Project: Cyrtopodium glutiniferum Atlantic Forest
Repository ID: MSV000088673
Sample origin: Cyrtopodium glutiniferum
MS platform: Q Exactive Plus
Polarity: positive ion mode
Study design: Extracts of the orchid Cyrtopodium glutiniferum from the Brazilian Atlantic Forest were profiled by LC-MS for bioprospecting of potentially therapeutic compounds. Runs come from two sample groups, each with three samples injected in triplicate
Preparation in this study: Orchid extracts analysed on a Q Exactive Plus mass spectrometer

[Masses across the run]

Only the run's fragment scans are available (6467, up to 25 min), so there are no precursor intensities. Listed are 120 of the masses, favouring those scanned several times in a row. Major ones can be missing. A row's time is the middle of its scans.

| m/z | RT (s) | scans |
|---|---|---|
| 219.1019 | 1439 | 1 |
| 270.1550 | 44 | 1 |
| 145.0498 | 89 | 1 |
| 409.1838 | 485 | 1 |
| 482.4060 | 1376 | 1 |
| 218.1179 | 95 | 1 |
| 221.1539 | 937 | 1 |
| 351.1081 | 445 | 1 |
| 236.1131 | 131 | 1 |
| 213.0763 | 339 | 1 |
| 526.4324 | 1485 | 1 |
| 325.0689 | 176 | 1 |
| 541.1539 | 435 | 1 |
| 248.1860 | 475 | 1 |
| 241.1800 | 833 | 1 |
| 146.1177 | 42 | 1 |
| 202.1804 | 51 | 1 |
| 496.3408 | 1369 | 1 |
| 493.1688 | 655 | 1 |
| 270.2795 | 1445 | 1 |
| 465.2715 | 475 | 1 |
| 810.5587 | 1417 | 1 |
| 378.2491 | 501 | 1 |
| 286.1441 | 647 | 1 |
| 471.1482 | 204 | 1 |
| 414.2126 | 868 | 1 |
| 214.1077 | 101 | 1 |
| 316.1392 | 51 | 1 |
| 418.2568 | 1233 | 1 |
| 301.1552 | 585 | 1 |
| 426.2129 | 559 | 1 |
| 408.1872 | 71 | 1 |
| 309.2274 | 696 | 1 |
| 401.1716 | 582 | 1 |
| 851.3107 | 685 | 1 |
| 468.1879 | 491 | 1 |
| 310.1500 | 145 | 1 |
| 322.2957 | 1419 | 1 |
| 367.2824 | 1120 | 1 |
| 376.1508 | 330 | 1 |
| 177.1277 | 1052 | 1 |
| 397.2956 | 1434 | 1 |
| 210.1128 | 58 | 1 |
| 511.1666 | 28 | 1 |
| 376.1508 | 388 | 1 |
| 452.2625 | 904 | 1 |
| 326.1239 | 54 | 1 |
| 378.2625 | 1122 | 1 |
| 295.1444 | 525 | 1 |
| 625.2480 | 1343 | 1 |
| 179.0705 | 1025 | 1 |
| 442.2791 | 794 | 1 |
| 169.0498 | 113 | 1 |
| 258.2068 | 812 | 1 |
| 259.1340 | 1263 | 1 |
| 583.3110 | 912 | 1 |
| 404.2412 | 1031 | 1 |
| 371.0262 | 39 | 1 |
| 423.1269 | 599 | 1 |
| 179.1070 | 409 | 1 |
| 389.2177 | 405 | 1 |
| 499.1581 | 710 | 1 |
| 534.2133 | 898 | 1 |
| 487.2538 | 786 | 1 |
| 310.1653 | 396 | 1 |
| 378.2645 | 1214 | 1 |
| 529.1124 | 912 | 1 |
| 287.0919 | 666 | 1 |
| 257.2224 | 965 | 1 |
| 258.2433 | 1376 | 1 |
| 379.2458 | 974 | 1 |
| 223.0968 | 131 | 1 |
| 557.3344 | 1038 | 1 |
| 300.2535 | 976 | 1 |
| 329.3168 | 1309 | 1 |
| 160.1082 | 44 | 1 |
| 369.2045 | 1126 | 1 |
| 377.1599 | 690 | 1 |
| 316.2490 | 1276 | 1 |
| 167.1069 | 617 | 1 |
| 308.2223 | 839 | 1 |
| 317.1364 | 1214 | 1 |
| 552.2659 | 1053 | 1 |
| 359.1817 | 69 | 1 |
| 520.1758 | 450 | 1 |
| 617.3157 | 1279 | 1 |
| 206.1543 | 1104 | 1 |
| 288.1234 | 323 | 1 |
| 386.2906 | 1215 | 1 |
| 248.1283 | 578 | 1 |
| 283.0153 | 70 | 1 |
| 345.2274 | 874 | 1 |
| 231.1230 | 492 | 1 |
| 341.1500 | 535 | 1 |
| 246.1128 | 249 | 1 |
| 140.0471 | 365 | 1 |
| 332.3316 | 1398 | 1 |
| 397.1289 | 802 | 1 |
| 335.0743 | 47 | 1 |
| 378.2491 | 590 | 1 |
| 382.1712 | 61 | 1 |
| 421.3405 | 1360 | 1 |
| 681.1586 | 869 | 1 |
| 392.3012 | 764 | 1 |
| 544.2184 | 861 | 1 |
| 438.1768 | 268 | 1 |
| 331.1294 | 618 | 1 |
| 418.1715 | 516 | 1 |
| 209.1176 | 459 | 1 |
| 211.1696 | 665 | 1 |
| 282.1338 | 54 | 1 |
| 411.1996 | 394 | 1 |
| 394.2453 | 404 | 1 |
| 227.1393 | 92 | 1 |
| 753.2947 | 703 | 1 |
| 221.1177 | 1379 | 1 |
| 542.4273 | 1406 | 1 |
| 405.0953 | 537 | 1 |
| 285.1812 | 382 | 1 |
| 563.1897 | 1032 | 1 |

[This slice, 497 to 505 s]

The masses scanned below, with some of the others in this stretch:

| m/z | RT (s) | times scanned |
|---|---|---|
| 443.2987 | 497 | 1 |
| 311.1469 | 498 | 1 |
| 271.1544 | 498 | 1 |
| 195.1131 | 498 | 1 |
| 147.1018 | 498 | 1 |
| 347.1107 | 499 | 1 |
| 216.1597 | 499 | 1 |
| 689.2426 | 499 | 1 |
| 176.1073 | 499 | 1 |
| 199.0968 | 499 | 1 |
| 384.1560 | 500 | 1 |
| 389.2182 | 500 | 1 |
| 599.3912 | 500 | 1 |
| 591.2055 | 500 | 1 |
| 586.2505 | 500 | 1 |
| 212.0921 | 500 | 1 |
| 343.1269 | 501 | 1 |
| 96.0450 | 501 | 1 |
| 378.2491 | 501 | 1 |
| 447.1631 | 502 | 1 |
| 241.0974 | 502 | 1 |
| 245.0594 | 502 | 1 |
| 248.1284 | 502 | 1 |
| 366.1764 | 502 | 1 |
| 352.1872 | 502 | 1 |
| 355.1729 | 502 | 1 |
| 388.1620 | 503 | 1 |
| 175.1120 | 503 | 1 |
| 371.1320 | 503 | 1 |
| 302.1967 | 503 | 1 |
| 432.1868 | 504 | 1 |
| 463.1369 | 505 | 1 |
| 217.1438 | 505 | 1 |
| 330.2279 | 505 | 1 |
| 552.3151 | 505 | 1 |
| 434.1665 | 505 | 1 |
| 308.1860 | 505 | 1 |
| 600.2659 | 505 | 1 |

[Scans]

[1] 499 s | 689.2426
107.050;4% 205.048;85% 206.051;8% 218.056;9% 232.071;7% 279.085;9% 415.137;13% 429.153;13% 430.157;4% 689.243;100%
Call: C32H42NaO15+; most likely C32H42O15 as [M+Na]+. No structure assigned. Confidence 0.81.
Chance of each structure for C32H42O15 [M+Na]+: COc1cc(C(O)C(CO)Oc2c(OC)cc(C(O)C(CO)Oc3c(OC)cc(C(O)C(O)CO)cc3OC)cc2OC)ccc1O (in silico), p=0.13 | other, p=0.87
Assigned peaks: 107.050 C7H7O+ | 205.048 C9H10NaO4+ | 218.056 C10H11NaO4+• | 279.085 C12H16NaO6+ | 415.137 C20H24NaO8+ | 429.153 C21H26NaO8+ | 689.243 C32H42NaO15+ (precursor)

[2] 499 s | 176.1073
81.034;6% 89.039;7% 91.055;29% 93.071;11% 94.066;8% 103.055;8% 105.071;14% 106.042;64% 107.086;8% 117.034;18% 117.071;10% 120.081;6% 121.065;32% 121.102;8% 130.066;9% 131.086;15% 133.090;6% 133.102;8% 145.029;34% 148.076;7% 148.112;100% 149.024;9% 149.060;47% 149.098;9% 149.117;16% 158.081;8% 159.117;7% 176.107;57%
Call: The ion is C11H14NO+. Confidence 1.00.
Assigned peaks: 81.034 C5H5O+ loss of C6H9N | 89.039 C7H5+ loss of C4H9NO | 91.055 C7H7+ loss of C4H7NO | 93.071 C7H9+ loss of C4H5NO | 94.066 C6H8N+ loss of C5H6O | 103.055 C8H7+ loss of C3H7NO | 105.071 C8H9+ loss of C3H5NO | 106.042 C7H6O+• | 107.086 C8H11+ loss of C3H3NO | 117.034 C8H5O+ loss of C3H9N | 117.071 C9H9+ loss of C2H5NO | 120.081 C8H10N+ loss of C3H4O | 121.065 C8H9O+ loss of C3H5N | 121.102 C9H13+ loss of C2HNO | 130.066 C9H8N+ loss of C2H6O | 131.086 C10H11+ loss of CH3NO | 133.102 C10H13+ loss of HNCO | 148.076 C9H10NO+ loss of C2H4 | 148.112 C10H14N+ loss of CO | 149.098 C10H13O+ loss of HCN | 176.107 C11H14NO+ (precursor)

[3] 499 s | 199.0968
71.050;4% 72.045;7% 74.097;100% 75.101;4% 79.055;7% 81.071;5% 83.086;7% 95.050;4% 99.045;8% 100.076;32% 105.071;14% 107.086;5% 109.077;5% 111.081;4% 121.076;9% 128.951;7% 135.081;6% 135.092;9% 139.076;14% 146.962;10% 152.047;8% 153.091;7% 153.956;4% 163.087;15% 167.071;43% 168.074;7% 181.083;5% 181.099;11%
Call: C10H15O4+; most likely C10H14O4 as [M+H]+. No structure assigned. Some main peaks are unassigned, so the spectrum may be mixed.

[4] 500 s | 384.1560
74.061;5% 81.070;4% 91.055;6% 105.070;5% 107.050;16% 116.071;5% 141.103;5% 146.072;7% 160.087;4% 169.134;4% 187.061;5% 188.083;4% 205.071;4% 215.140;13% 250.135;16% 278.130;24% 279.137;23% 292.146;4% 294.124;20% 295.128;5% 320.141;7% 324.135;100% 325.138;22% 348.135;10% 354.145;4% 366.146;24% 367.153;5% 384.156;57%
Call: Best ion formula, uncertain: C20H22N3O5+. Confidence 0.79.
Assigned peaks: 74.061 C3H8NO+ | 81.070 C6H9+ | 91.055 C7H7+ | 105.070 C8H9+ | 107.050 C7H7O+ | 116.071 C5H10NO2+ | 141.103 C7H13N2O+ | 146.072 C8H8N3+ | 160.087 C9H10N3+ | 187.061 C8H11O5+ | 188.083 C10H10N3O+ | 250.135 C16H16N3+ | 278.130 C17H16N3O+ | 292.146 C18H18N3O+ loss of C2H4O4 | 294.124 C17H16N3O2+ loss of C3H6O3 | 320.141 C19H18N3O2+ loss of CH2O2 + H2O | 324.135 C18H18N3O3+ loss of C2H4O2 | 348.135 C20H18N3O3+ loss of 2 H2O | 366.146 C20H20N3O4+ loss of H2O | 384.156 C20H22N3O5+ (precursor)

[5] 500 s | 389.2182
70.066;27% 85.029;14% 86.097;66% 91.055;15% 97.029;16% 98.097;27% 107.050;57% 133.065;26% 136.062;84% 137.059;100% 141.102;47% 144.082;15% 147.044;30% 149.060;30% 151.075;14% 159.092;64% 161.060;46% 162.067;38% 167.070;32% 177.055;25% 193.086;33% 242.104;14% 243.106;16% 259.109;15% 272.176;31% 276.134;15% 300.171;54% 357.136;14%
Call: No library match. No confident formula. By mass alone: 144.082 C10H10N+, 136.062 C5H6N5+, 107.050 C7H7O+, 98.097 C6H12N+, 97.029 C5H5O2+, 91.055 C7H7+, 86.097 C5H12N+, 85.029 C4H5O2+, 70.066 C4H8N+.

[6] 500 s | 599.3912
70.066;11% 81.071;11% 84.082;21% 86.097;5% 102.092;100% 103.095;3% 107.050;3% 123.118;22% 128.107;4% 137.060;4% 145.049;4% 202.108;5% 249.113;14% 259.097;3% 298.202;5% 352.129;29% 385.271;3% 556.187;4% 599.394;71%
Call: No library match. Tentative formulas, best first: C31H55N2O9+, score 0.38. By mass alone: 123.118 C9H15+, 102.092 C5H12NO+, 84.082 C5H10N+, 81.071 C6H9+, 70.066 C4H8N+.

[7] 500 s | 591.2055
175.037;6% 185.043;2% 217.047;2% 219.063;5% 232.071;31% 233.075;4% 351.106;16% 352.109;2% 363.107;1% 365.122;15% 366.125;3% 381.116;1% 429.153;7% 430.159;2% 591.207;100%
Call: [M+Na]+ of C27H36O13; a weak lead is Citrusin B, COc1cc(C(O)C(CO)Oc2c(OC)cc(C=CCO)cc2OC)ccc1OC1OC(CO)C(O)C(O)C1O or something close to it. Confidence 0.60. Class: Lignan glycosides.
Assigned peaks: 175.037 C8H8NaO3+ | 185.043 C6H10NaO5+ | 217.047 C10H10NaO4+ | 219.063 C10H12NaO4+ | 232.071 C11H13NaO4+• | 351.106 C15H20NaO8+ | 365.122 C16H22NaO8+ | 429.153 C21H26NaO8+ | 591.207 C27H36NaO13+ (precursor)

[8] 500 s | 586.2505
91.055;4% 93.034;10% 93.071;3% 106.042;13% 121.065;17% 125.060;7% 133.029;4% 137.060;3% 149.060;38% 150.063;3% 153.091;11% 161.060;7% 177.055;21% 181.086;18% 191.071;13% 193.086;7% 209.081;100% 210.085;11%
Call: Appears at about the same time as scan 7, and the two masses fit one molecule, C27H36O13, as [M+Na]+ there and [M+NH4]+ here. [M+NH4]+ of C27H36O13; a weak lead is Citrusin B, COc1cc(C(O)C(CO)Oc2c(OC)cc(C=CCO)cc2OC)ccc1OC1OC(CO)C(O)C(O)C1O or something close to it. Confidence 0.52.
Chance of each structure for C27H36O13 [M+NH4]+: Citrusin B, COc1cc(C(O)C(CO)Oc2c(OC)cc(C=CCO)cc2OC)ccc1OC1OC(CO)C(O)C(O)C1O, p=0.30 | Guaiacylglycerol beta-sinapyl ether 7-O-glucoside, COc1cc(C(OC2OC(CO)C(O)C(O)C2O)C(CO)Oc2c(OC)cc(C=CCO)cc2OC)ccc1O, p=0.11 | COc1cc(C(O)C(CO)Oc2c(OC)cc(C=CCOC3OC(CO)C(O)C(O)C3O)cc2OC)ccc1O, p=0.03 | other, p=0.56
Assigned peaks: 91.055 C7H7+ | 93.034 C6H5O+ | 106.042 C7H6O+• | 121.065 C8H9O+ | 125.060 C7H9O2+ | 149.060 C9H9O2+ | 153.091 C9H13O2+ | 161.060 C10H9O2+ | 177.055 C10H9O3+ | 181.086 C10H13O3+ | 191.071 C11H11O3+ | 193.086 C11H13O3+ | 209.081 C11H13O4+

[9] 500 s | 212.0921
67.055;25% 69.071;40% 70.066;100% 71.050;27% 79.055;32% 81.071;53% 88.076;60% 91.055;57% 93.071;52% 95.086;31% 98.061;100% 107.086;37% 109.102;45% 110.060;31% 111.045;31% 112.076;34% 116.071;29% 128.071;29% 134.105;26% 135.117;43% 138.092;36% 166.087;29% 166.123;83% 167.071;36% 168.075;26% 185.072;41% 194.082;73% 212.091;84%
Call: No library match. No confident formula. Precursor loses H2O to 194.082, CH3NO to 167.071, CH2O2 to 166.087, C2H2O3 to 138.092. By mass alone: 167.071 C9H11O3+, 128.071 C6H10NO2+, 116.071 C5H10NO2+, 112.076 C6H10NO+, 111.045 C6H7O2+, 110.060 C6H8NO+, 109.102 C8H13+, 107.086 C8H11+, 98.061 C5H8NO+, 95.086 C7H11+, 93.071 C7H9+, 91.055 C7H7+, 88.076 C4H10NO+, 81.071 C6H9+, 79.055 C6H7+, 67.055 C5H7+.

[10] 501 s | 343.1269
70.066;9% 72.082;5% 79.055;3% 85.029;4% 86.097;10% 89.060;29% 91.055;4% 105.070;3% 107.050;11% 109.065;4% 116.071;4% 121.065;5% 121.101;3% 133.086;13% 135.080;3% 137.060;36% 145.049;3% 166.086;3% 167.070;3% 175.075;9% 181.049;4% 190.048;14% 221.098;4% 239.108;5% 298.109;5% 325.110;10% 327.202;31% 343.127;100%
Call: [M+Na]+ of C16H20N2O5; best candidate, uncertain: Eterobarb, CCC1(c2ccccc2)C(=O)N(COC)C(=O)N(COC)C1=O. Another ion of the same compound would help confirm this. Confidence 0.52.
Assigned peaks: 70.066 C4H8N+ | 72.082 C4H10N+ | 79.055 C6H7+ | 85.029 C4H5O2+ | 86.097 C5H12N+ | 89.060 C4H9O2+ | 91.055 C7H7+ | 105.070 C8H9+ | 107.050 C7H7O+ | 109.065 C7H9O+ | 116.071 C5H10NO2+ | 121.065 C8H9O+ | 121.101 C9H13+ | 133.086 C6H13O3+ | 135.080 C9H11O+ | 137.060 C8H9O2+ | 166.086 C9H12NO2+ | 167.070 C9H11O3+ | 175.075 C11H11O2+ | 190.048 C8H9NNaO3+ | 343.127 C16H20N2NaO5+ (precursor)

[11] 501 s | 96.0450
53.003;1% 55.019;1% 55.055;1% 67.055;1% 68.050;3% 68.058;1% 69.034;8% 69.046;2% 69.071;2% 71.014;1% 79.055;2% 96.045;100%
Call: Best ion formula, uncertain: C5H6NO+. Confidence 0.57.
Assigned peaks: 53.003 C3HO+ loss of C2H5N | 55.019 C3H3O+ loss of C2H3N | 68.050 C4H6N+ loss of CO | 69.034 C4H5O+ loss of HCN | 96.045 C5H6NO+ (precursor)

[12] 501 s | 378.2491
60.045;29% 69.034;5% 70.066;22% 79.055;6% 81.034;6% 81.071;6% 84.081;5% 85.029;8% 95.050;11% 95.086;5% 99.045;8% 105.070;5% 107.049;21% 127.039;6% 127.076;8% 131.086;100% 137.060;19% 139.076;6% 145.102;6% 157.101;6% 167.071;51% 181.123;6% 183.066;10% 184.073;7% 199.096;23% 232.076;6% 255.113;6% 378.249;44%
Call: Best ion formula, uncertain: C18H36NO7+. This scan alone may not settle the call. Confidence 0.77.
Assigned peaks: 69.034 C4H5O+ | 79.055 C6H7+ | 81.034 C5H5O+ | 81.071 C6H9+ | 85.029 C4H5O2+ | 95.050 C6H7O+ | 95.086 C7H11+ | 99.045 C5H7O2+ | 105.070 C8H9+ | 107.049 C7H7O+ | 127.039 C6H7O3+ | 127.076 C7H11O2+ | 131.086 C10H11+ | 137.060 C8H9O2+ | 139.076 C8H11O2+ | 145.102 C11H13+ | 167.071 C9H11O3+ | 181.123 C11H17O2+ | 183.066 C9H11O4+ | 199.096 C10H15O4+ | 378.249 C18H36NO7+ (precursor)

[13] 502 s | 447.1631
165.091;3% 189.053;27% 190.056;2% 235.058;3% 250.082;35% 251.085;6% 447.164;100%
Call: [M+Na]+ of C21H28O9; best candidate, uncertain: COc1cc(C(O)C(CO)Oc2c(OC)cc(CC(O)CO)cc2OC)ccc1O. Confidence 0.66. Class: Dibenzylbutane lignans.
Chance of each structure for C21H28O9 [M+Na]+: COc1cc(C(O)C(CO)Oc2c(OC)cc(CC(O)CO)cc2OC)ccc1O, p=0.66 | COc1cc(C(O)C(CO)Oc2c(OC)cc(C(C)O)cc2OC)cc(OC)c1O, p=0.07 | other, p=0.27
Assigned peaks: 165.091 C10H13O2+ | 189.053 C9H10NaO3+ | 235.058 C10H12NaO5+ | 250.082 C11H15NaO5+• | 447.164 C21H28NaO9+ (precursor)

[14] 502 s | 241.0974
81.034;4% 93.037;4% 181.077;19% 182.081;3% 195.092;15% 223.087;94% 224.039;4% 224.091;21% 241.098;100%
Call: [M+H]+ of C14H12N2O2; best candidate, uncertain: O=C(O)CCc1nccc2c1[nH]c1ccccc12. Confidence 0.52. Class: Harmala alkaloids.
Chance of each structure for C14H12N2O2 [M+H]+: O=C(O)CCc1nccc2c1[nH]c1ccccc12, p=0.52 | 1-[3-(hydroxymethyl)-9H-pyrido[3,4-b]indol-1-yl]ethanone, CC(=O)c1nc(CO)cc2c1[nH]c1ccccc12, p=0.08 | 3-(5H-pyrido[4,3-b]indol-6-yl)propanoic acid, O=C(O)CCc1cccc2c1[nH]c1ccncc12, p=0.03 | other, p=0.37
Assigned peaks: 81.034 C5H5O+ | 181.077 C12H9N2+ loss of C2H4O2 | 195.092 C13H11N2+ loss of CH2O2 | 223.087 C14H11N2O+ loss of H2O | 241.098 C14H13N2O2+ (precursor)

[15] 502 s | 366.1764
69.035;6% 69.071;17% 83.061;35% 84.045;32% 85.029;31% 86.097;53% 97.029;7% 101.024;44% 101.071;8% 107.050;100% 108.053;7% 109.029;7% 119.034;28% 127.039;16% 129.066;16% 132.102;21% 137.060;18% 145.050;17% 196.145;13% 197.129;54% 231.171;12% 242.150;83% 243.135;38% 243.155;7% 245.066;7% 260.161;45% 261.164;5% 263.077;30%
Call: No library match. No confident formula. By mass alone: 145.050 C6H9O4+, 132.102 C6H14NO2+, 129.066 C5H9N2O2+, 127.039 C6H7O3+, 119.034 C4H7O4+, 109.029 C6H5O2+, 107.050 C7H7O+, 101.071 C4H9N2O+, 101.024 C4H5O3+, 97.029 C5H5O2+, 86.097 C5H12N+, 85.029 C4H5O2+, 84.045 C4H6NO+, 83.061 C4H7N2+.

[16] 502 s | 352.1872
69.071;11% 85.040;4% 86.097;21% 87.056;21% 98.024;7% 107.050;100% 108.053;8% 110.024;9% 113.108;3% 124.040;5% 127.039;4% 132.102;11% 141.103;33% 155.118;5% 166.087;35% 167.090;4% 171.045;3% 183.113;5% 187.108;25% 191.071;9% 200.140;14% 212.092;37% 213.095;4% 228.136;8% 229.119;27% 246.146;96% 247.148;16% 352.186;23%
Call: C17H26N3O5+; most likely C17H25N3O5 as [M+H]+. No structure assigned. Confidence 0.90. Class: Carboxylic acids and derivatives.
Assigned peaks: 69.071 C5H9+ | 86.097 C5H12N+ | 87.056 C3H7N2O+ | 98.024 C4H4NO2+ | 107.050 C7H7O+ | 110.024 C5H4NO2+ | 124.040 C6H6NO2+ | 132.102 C6H14NO2+ | 141.103 C7H13N2O+ | 155.118 C8H15N2O+ | 166.087 C9H12NO2+ | 183.113 C9H15N2O2+ | 187.108 C8H15N2O3+ | 191.071 C11H11O3+ | 200.140 C9H18N3O2+ | 212.092 C10H14NO4+ | 228.136 C10H18N3O3+ | 229.119 C10H17N2O4+ | 246.146 C10H20N3O4+ | 352.186 C17H26N3O5+ (precursor)

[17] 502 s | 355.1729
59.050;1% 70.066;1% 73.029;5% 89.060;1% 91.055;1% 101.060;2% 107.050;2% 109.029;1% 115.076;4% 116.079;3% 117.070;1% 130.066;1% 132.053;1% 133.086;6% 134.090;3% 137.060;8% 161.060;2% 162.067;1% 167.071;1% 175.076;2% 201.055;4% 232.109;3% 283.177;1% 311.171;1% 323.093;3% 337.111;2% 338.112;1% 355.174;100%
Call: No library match. No confident formula. By mass alone: 162.067 C8H8N3O+, 133.086 C6H13O3+, 130.066 C9H8N+, 117.070 C9H9+, 115.076 C6H11O2+, 109.029 C6H5O2+, 107.050 C7H7O+, 101.060 C5H9O2+, 91.055 C7H7+, 89.060 C4H9O2+.

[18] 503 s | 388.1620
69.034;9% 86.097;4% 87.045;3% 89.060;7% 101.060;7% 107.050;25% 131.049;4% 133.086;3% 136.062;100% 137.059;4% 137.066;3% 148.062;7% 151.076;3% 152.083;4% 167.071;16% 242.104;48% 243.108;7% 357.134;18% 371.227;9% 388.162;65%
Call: Likely COc1ccc(CNc2ncnc3c2ncn3C2OC(CO)C(O)C2O)cc1 or a close isomer (C18H21N5O5, [M+H]+). Confidence 0.76.
Assigned peaks: 69.034 C4H5O+ | 101.060 C5H9O2+ | 107.050 C7H7O+ | 136.062 C5H6N5+ | 152.083 C7H10N3O+ | 167.071 C9H11O3+ | 388.162 C18H22N5O5+ (precursor)

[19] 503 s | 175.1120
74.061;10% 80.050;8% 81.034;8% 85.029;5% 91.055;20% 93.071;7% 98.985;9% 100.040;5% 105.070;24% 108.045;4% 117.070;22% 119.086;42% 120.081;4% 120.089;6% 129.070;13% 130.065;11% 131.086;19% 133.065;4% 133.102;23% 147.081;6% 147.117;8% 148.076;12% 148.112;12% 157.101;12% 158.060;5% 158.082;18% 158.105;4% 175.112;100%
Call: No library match. No confident formula. Precursor loses H2O to 157.101, CO to 147.117, C2H2O to 133.102, C2H6O to 129.070. By mass alone: 133.102 C10H13+, 133.065 C9H9O+, 131.086 C10H11+, 130.065 C9H8N+, 129.070 C10H9+, 120.081 C8H10N+, 119.086 C9H11+, 117.070 C9H9+, 105.070 C8H9+, 93.071 C7H9+, 91.055 C7H7+, 81.034 C5H5O+.

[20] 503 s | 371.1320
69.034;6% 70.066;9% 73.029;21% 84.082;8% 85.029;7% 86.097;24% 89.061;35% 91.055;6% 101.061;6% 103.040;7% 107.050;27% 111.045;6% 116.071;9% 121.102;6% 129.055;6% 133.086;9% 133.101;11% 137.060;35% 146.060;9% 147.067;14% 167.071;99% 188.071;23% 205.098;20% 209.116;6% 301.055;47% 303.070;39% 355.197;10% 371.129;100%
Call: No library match. No confident formula. Precursor loses C5H8 to 303.070. By mass alone: 147.067 C7H7N4+, 146.060 C9H8NO+, 129.055 C6H9O3+, 121.102 C9H13+, 116.071 C5H10NO2+, 111.045 C6H7O2+, 107.050 C7H7O+, 103.040 C4H7O3+, 101.061 C5H9O2+, 91.055 C7H7+, 89.061 C4H9O2+, 86.097 C5H12N+, 73.029 C3H5O2+, 70.066 C4H8N+, 69.034 C4H5O+.

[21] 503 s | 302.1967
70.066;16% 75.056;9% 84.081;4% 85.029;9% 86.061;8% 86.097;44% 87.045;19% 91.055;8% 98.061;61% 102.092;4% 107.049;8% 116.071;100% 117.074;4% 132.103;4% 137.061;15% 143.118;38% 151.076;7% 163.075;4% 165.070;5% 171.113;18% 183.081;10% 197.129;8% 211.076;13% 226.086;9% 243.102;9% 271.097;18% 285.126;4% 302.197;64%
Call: C15H28NO5+; most likely C15H27NO5 as [M+H]+. No structure assigned. Confidence 0.87.
Assigned peaks: 70.066 C4H8N+ | 85.029 C4H5O2+ | 86.061 C4H8NO+ | 86.097 C5H12N+ | 87.045 C4H7O2+ | 91.055 C7H7+ | 98.061 C5H8NO+ | 102.092 C5H12NO+ | 107.049 C7H7O+ | 116.071 C5H10NO2+ | 132.103 C6H14NO2+ | 137.061 C8H9O2+ | 151.076 C9H11O2+ | 163.075 C10H11O2+ | 165.070 C13H9+ | 302.197 C15H28NO5+ (precursor)

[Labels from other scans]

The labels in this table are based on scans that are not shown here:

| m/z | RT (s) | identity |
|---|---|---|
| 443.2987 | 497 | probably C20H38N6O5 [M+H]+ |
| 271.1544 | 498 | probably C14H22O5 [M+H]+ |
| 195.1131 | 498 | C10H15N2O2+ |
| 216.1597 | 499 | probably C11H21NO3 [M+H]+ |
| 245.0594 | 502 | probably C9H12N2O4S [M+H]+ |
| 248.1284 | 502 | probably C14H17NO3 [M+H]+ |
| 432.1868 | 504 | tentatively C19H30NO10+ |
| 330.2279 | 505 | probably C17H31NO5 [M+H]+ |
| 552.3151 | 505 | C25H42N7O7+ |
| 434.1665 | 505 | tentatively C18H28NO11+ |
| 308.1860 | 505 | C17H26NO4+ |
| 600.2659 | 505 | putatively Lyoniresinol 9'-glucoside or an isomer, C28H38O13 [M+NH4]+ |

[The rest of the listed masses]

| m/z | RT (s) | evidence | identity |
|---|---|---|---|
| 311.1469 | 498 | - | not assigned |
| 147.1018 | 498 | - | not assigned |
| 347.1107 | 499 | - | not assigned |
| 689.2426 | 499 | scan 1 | probably C32H42O15 [M+Na]+ |
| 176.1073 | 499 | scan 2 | C11H14NO+ |
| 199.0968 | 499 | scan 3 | probably C10H14O4 [M+H]+ (the spectrum may be mixed) |
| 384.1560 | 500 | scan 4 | tentatively C20H22N3O5+ |
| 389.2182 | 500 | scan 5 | not assigned |
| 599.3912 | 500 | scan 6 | not assigned |
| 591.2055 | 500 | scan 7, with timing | probably [M+Na]+ of the molecule that gives 586.2505 (tentatively Citrusin B or an isomer) |
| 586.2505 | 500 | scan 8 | tentatively Citrusin B or an isomer, C27H36O13 [M+NH4]+ |
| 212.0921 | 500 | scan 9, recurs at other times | not assigned (perhaps background, or a peak's tail) |
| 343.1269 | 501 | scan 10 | tentatively Eterobarb, C16H20N2O5 [M+Na]+ |
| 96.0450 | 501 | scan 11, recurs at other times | tentatively C5H6NO+ (perhaps background, or a peak's tail) |
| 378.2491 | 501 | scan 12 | tentatively C18H36NO7+ |
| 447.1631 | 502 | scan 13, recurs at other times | tentatively COc1cc(C(O)C(CO)Oc2c(OC)cc(CC(O)CO)cc2OC)ccc1O, C21H28O9 [M+Na]+ (perhaps background, or a peak's tail) |
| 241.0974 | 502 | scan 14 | tentatively O=C(O)CCc1nccc2c1[nH]c1ccccc12, C14H12N2O2 [M+H]+ |
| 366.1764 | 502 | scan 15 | not assigned |
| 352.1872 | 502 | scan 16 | probably C17H25N3O5 [M+H]+ |
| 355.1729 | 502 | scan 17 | not assigned |
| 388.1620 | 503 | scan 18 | likely COc1ccc(CNc2ncnc3c2ncn3C2OC(CO)C(O)C2O)cc1 or an isomer, C18H21N5O5 [M+H]+ |
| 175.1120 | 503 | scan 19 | not assigned |
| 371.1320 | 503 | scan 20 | not assigned |
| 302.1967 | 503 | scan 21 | probably C15H27NO5 [M+H]+ |
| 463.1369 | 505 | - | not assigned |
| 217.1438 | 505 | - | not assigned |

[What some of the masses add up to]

- At 500 s, 2 masses probably come from one molecule, tentatively Citrusin B or an isomer (C27H36O13): 586.2505 [M+NH4]+ and 591.2055 [M+Na]+.